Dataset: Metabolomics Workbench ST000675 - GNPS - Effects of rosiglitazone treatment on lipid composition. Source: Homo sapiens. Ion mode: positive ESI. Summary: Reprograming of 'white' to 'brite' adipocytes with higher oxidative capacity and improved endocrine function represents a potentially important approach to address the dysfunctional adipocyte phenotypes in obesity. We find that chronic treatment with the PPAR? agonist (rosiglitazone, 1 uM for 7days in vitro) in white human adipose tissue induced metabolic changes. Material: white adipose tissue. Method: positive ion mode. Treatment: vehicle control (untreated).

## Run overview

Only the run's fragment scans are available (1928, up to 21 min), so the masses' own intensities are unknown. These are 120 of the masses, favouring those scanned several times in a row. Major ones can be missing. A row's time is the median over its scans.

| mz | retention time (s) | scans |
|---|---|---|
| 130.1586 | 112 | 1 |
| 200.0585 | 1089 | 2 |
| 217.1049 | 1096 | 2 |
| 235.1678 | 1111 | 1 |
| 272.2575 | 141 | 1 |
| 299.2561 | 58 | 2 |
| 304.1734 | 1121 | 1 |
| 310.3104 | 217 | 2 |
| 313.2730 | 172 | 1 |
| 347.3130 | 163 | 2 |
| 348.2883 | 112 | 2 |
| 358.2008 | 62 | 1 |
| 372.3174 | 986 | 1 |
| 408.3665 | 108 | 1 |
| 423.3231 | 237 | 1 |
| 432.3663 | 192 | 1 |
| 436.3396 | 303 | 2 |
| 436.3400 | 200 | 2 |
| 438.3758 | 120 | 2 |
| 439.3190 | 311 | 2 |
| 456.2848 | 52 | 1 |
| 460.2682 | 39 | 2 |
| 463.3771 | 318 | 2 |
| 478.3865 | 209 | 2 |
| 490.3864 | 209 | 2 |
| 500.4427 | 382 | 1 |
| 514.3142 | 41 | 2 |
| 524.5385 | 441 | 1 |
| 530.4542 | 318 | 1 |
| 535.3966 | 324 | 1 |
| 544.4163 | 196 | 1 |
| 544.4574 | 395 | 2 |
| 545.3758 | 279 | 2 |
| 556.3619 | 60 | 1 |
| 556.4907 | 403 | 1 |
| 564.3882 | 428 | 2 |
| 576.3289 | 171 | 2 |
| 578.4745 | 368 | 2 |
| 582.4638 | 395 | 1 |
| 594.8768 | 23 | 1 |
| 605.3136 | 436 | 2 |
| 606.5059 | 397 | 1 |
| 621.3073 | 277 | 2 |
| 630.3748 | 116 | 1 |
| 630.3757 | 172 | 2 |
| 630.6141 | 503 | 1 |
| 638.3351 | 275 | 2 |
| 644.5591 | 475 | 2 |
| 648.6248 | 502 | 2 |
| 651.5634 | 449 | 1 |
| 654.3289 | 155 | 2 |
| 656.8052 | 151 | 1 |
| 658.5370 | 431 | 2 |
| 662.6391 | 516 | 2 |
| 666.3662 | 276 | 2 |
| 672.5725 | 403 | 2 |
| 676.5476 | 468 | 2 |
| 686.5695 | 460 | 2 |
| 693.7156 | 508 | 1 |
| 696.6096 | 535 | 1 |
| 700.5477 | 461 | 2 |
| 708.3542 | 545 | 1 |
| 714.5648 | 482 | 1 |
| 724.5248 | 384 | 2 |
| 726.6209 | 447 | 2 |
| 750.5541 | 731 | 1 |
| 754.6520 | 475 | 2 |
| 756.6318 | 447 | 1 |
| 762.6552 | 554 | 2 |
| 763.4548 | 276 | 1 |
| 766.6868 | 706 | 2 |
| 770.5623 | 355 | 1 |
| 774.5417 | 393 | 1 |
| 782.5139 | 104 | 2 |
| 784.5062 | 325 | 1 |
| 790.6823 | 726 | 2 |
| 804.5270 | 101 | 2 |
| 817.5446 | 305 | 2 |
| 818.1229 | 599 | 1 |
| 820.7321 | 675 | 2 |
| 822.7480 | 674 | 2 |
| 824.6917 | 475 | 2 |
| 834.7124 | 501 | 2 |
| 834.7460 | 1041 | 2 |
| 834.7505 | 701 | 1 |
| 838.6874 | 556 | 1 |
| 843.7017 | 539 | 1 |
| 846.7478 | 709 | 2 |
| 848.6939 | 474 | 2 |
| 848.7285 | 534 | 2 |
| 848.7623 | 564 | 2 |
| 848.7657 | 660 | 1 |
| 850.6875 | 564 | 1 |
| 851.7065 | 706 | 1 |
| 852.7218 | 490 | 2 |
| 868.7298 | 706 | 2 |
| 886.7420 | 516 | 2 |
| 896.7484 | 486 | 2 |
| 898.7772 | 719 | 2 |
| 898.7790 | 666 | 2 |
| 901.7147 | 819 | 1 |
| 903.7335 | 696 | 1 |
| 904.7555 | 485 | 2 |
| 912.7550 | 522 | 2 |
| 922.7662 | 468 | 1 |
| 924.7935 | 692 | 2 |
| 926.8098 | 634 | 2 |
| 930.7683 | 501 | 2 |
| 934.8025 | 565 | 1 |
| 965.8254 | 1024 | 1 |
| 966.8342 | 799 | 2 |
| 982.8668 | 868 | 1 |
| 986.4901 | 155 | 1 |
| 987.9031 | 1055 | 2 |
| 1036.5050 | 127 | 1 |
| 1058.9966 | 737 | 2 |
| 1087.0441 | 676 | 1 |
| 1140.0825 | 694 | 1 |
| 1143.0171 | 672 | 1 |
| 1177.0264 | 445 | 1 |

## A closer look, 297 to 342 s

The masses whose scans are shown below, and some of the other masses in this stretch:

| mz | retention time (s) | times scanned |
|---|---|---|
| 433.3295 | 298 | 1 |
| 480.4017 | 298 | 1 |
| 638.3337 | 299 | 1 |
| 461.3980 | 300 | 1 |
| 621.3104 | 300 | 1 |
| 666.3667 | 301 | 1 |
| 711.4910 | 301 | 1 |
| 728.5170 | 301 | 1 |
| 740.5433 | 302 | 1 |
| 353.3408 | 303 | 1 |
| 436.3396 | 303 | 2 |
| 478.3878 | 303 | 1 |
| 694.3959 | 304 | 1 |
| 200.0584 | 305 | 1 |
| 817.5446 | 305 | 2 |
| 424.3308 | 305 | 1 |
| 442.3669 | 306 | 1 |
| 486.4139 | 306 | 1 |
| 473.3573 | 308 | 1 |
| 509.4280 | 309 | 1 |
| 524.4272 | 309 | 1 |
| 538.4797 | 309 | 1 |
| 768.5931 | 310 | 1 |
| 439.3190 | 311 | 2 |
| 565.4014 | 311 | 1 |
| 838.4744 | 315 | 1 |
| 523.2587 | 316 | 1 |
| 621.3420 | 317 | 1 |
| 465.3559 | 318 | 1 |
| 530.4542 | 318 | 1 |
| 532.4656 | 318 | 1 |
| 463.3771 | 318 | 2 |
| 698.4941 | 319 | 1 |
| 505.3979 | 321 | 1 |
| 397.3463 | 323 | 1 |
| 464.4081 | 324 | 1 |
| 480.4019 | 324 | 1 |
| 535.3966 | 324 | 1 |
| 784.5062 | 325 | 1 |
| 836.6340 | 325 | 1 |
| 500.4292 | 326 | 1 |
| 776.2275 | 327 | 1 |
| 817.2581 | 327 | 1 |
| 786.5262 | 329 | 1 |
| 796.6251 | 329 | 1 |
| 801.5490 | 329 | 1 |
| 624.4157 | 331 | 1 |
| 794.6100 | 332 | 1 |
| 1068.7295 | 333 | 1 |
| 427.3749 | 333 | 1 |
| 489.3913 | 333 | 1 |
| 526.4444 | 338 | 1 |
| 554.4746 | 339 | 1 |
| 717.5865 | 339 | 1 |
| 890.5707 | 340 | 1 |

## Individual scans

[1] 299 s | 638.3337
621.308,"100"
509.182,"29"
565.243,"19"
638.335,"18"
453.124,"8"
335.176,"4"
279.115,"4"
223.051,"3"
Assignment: Tentative composition C33H54NO7P2+.
Structure candidates for C33H50O7P2 [M+NH4]+, most likely first:
  CC(C)(C)c1ccc(OP2OCC3(CO2)COP(=O)(Oc2ccc(C(C)(C)C)cc2C(C)(C)C)OC3)c(C(C)(C)C)c1: 39%
  none of these: 61%
Assigned peaks:
  453.124 C21H27O7P2+
  621.308 C33H51O7P2+ (NH3 lost)
  638.335 precursor

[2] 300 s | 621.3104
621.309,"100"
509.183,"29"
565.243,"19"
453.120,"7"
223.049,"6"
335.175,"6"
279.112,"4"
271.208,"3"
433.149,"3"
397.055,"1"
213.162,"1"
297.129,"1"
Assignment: C33H51O7P2+; most likely C33H50O7P2 as [M+H]+. No structure assigned. Likely class: Benzene and substituted derivatives.
Assigned peaks:
  223.049 C4H17O6P2+
  271.208 C19H27O+
  279.112 C8H25O6P2+
  453.120 C21H27O7P2+
  509.183 C25H35O7P2+
  621.309 precursor

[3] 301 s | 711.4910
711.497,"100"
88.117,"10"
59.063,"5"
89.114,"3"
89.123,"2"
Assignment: Tentative composition C40H72O8P+. This ion alone may not settle the call.

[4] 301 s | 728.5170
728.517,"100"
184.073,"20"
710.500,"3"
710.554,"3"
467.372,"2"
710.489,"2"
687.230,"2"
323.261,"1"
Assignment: PC 32:3, C40H74NO8P, [M+H]+; phosphatidylcholine by its class-specific fragments. Only the total of carbons and double bonds is known.
Assigned peaks:
  184.073 C5H15NO4P+
  467.372 C28H51O5+
  728.517 precursor

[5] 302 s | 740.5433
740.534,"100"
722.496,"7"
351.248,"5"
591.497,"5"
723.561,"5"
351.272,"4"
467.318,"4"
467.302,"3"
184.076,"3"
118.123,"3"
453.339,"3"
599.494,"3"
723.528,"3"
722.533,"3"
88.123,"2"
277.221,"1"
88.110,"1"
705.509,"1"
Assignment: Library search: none. Formula: undetermined. Precursor loses H2O + NH3 to 705.509. Small ions: 118.123 C6H16NO+.

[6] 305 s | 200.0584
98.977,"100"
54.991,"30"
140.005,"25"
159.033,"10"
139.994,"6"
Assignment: Likely calcium adduct ion: CaC7H14NO3+.

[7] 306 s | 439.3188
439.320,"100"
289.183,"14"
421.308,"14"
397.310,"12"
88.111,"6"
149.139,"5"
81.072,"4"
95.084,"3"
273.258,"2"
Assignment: Tentative composition C29H43O3+. The call may need more than this one scan.

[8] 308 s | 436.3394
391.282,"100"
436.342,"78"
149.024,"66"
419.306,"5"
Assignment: Tentative composition C26H46NO4+. Likely class: Benzene and substituted derivatives.
Assigned peaks:
  149.024 C8H5O3+
  391.282 C24H39O4+ (C2H7N lost)
  436.342 precursor

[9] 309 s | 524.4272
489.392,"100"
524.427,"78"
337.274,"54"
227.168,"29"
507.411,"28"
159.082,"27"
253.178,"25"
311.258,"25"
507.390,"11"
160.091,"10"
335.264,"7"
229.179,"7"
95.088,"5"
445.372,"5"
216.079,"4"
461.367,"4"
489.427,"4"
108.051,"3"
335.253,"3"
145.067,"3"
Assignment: The ion is best explained as C31H58NO5+.
Assigned peaks:
  227.168 C16H21N+•
  229.179 C13H25O3+
  253.178 C15H25O3+
  311.258 C19H35O3+
  337.274 C21H37O3+
  489.392 C31H53O4+ (H2O + NH3 lost)
  524.427 precursor

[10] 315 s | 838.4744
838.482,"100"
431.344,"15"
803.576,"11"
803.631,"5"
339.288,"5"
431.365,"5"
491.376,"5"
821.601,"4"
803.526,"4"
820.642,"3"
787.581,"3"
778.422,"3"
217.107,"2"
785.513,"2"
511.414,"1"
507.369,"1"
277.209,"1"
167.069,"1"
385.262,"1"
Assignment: Tentative composition C48H69KN3O7+. This ion alone may not settle the call.
Assigned peaks:
  217.107 C10H17O5+
  431.344 C30H43N2+
  778.422 C45H61KN3O6+ (C3H8O lost)
  785.513 C48H69N2O7+ (KN lost)
  838.482 precursor

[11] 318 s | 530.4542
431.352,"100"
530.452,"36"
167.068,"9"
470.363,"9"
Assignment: Composition C34H60NO3+; not identified further.
Assigned peaks:
  431.352 C28H47O3+ (C6H13N lost)
  530.452 precursor

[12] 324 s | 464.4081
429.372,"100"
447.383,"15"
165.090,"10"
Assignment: Composition C29H54NO3+; not identified further. Likely class: Prenol lipids.
Assigned peaks:
  165.090 C10H13O2+
  429.372 C29H49O2+ (H2O + NH3 lost)
  447.383 C29H51O3+ (NH3 lost)

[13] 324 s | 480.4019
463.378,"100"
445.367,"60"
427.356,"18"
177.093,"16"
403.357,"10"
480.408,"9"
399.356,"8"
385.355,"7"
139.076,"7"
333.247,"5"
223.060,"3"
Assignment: Composition C29H54NO4+; not identified further.
Assigned peaks:
  139.076 C8H11O2+
  403.357 C27H47O2+ (C2H7NO2 lost)
  427.356 C29H47O2+ (2 H2O + NH3 lost)
  445.367 C29H49O3+ (H2O + NH3 lost)
  463.378 C29H51O4+ (NH3 lost)
  480.408 precursor

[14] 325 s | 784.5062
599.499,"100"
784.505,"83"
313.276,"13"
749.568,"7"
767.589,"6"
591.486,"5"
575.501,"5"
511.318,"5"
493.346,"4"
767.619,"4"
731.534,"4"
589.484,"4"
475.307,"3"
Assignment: Lipid: PS 36:4 (C42H74NO10P, [M+H]+). Only the total of carbons and double bonds is known.
Assigned peaks:
  313.276 C19H37O3+
  493.346 C29H50O4P+
  511.318 C28H48O6P+
  575.501 C37H67O4+
  784.505 precursor

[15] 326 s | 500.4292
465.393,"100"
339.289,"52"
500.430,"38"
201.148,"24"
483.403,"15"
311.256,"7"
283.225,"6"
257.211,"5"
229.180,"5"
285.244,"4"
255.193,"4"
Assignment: diacylglycerol; DG 8:0_18:1; C29H54O5; [M+NH4]+. Chain lengths come from the fragments; sn-positions and double-bond positions are open.
Assigned peaks:
  201.148 C11H21O3+
  229.180 C13H25O3+
  257.211 C15H29O3+
  285.244 C17H33O3+
  311.256 C19H35O3+
  339.289 C21H39O3+
  465.393 C29H53O4+ (H2O + NH3 lost)
  483.403 C29H55O5+ (NH3 lost)
  500.430 precursor

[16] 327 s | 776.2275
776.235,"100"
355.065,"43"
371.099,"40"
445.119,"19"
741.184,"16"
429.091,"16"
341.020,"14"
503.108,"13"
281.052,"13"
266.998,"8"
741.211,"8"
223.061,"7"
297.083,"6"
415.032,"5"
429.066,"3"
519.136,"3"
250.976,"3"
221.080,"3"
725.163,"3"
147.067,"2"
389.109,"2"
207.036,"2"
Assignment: Reads as siloxane background ion.

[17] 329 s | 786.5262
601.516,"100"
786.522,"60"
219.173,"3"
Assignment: phosphatidylserine; PS 36:3; C42H76NO10P; [M+H]+.
Assigned peaks:
  601.516 C39H69O4+
  786.522 precursor

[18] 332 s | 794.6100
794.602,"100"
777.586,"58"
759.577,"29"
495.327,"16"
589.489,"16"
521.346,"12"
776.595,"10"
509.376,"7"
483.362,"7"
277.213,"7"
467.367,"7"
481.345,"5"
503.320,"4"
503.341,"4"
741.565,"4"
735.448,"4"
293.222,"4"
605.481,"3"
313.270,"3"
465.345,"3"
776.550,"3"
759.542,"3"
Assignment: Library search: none. Formula: undetermined. Precursor loses NH3 to 777.586, H2O + NH3 to 759.577.

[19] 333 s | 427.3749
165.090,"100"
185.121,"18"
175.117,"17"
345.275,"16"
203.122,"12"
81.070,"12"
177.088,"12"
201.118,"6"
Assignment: Tentative composition C26H51O4+.
Assigned peaks:
  81.070 C6H9+
  165.090 C10H13O2+

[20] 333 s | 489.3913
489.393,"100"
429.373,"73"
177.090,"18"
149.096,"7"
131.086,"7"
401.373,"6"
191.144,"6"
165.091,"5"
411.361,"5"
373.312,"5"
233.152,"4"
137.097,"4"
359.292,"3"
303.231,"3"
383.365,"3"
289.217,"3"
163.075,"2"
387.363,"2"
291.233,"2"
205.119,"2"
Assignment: Composition C31H53O4+; not identified further.
Assigned peaks:
  131.086 C10H11+
  137.097 C9H13O+
  149.096 C10H13O+
  165.091 C10H13O2+
  191.144 C13H19O+
  233.152 C15H21O2+
  359.292 C24H39O2+
  373.312 C25H41O2+
  411.361 C29H47O+ (C2H6O3 lost)
  429.373 C29H49O2+ (C2H4O2 lost)
  489.393 precursor

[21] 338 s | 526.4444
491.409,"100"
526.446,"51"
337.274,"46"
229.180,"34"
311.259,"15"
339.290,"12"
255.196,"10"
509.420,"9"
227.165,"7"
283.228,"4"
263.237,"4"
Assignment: DG 10:0_18:2, C31H56O5, [M+NH4]+; diacylglycerol by its class-specific fragments. Double-bond positions are not determined.
Assigned peaks:
  227.165 C13H23O3+
  229.180 C13H25O3+
  255.196 C15H27O3+
  283.228 C17H31O3+
  311.259 C19H35O3+
  337.274 C21H37O3+
  339.290 C21H39O3+
  491.409 C31H55O4+ (H2O + NH3 lost)
  509.420 C31H57O5+ (NH3 lost)
  526.446 precursor

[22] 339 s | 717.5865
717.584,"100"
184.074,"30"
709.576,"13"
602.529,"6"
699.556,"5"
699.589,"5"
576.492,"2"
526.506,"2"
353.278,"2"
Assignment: Fragments are those of a sphingomyelin. Mass fits SM 35:1;O2, C40H81N2O6P, as [M+H]+. Only the total of carbons and double bonds is known.
Assigned peaks:
  184.074 C5H15NO4P+
  602.529 C35H73NO4P+
  717.584 precursor

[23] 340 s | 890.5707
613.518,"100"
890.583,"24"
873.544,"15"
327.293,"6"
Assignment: Level 3: PI 37:4 | C46H81O13P | [M+NH4]+.
Assigned peaks:
  613.518 C40H69O4+
  890.583 precursor

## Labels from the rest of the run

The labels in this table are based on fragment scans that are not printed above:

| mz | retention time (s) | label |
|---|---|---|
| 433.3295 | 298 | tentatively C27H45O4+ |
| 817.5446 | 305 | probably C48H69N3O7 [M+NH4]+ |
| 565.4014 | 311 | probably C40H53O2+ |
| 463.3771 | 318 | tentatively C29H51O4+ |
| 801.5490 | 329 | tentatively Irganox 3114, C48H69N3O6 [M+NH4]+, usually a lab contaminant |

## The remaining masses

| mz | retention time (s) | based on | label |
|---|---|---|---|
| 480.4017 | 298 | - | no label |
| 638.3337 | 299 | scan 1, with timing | probably [M+NH4]+ of the molecule that gives 621.3104 (C33H50O7P2) |
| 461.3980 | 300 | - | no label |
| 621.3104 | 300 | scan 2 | probably C33H50O7P2 [M+H]+ |
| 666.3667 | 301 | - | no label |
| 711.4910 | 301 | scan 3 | tentatively C40H72O8P+ |
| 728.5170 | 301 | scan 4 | PC 32:3, C40H74NO8P [M+H]+ |
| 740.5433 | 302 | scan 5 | no label |
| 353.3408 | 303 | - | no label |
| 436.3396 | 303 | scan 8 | tentatively C26H46NO4+ |
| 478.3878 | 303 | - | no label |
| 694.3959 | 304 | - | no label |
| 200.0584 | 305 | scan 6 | probably a calcium adduct ion |
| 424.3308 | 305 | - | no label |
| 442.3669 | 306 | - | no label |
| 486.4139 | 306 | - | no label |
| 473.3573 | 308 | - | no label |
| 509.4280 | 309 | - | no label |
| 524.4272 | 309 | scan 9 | C31H58NO5+ |
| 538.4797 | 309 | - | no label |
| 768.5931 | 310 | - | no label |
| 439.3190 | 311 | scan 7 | tentatively C29H43O3+ |
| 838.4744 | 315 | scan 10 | tentatively C48H69KN3O7+ |
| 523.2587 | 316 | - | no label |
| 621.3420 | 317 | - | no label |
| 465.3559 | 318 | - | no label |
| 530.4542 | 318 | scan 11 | C34H60NO3+ |
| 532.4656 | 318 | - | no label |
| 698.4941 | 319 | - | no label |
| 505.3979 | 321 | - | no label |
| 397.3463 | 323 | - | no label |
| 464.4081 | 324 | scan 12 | C29H54NO3+ |
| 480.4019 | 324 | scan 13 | C29H54NO4+ |
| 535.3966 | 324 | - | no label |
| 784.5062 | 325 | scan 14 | PS 36:4, C42H74NO10P [M+H]+ |
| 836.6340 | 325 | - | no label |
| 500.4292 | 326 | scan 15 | DG 8:0_18:1, C29H54O5 [M+NH4]+ |
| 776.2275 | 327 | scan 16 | probably a siloxane background ion |
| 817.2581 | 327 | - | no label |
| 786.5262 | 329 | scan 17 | PS 36:3, C42H76NO10P [M+H]+ |
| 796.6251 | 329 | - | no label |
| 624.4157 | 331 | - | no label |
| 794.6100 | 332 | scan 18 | no label |
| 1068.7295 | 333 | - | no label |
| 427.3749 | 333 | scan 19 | tentatively C26H51O4+ |
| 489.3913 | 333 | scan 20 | C31H53O4+ |
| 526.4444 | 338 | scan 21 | DG 10:0_18:2, C31H56O5 [M+NH4]+ |
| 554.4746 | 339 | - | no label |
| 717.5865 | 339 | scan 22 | SM 35:1;O2, C40H81N2O6P [M+H]+ |
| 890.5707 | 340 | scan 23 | PI 37:4, C46H81O13P [M+NH4]+ |

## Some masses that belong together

- At 300 s, 2 masses probably come from one molecule, C33H50O7P2: 621.3104 [M+H]+ and 638.3337 [M+NH4]+.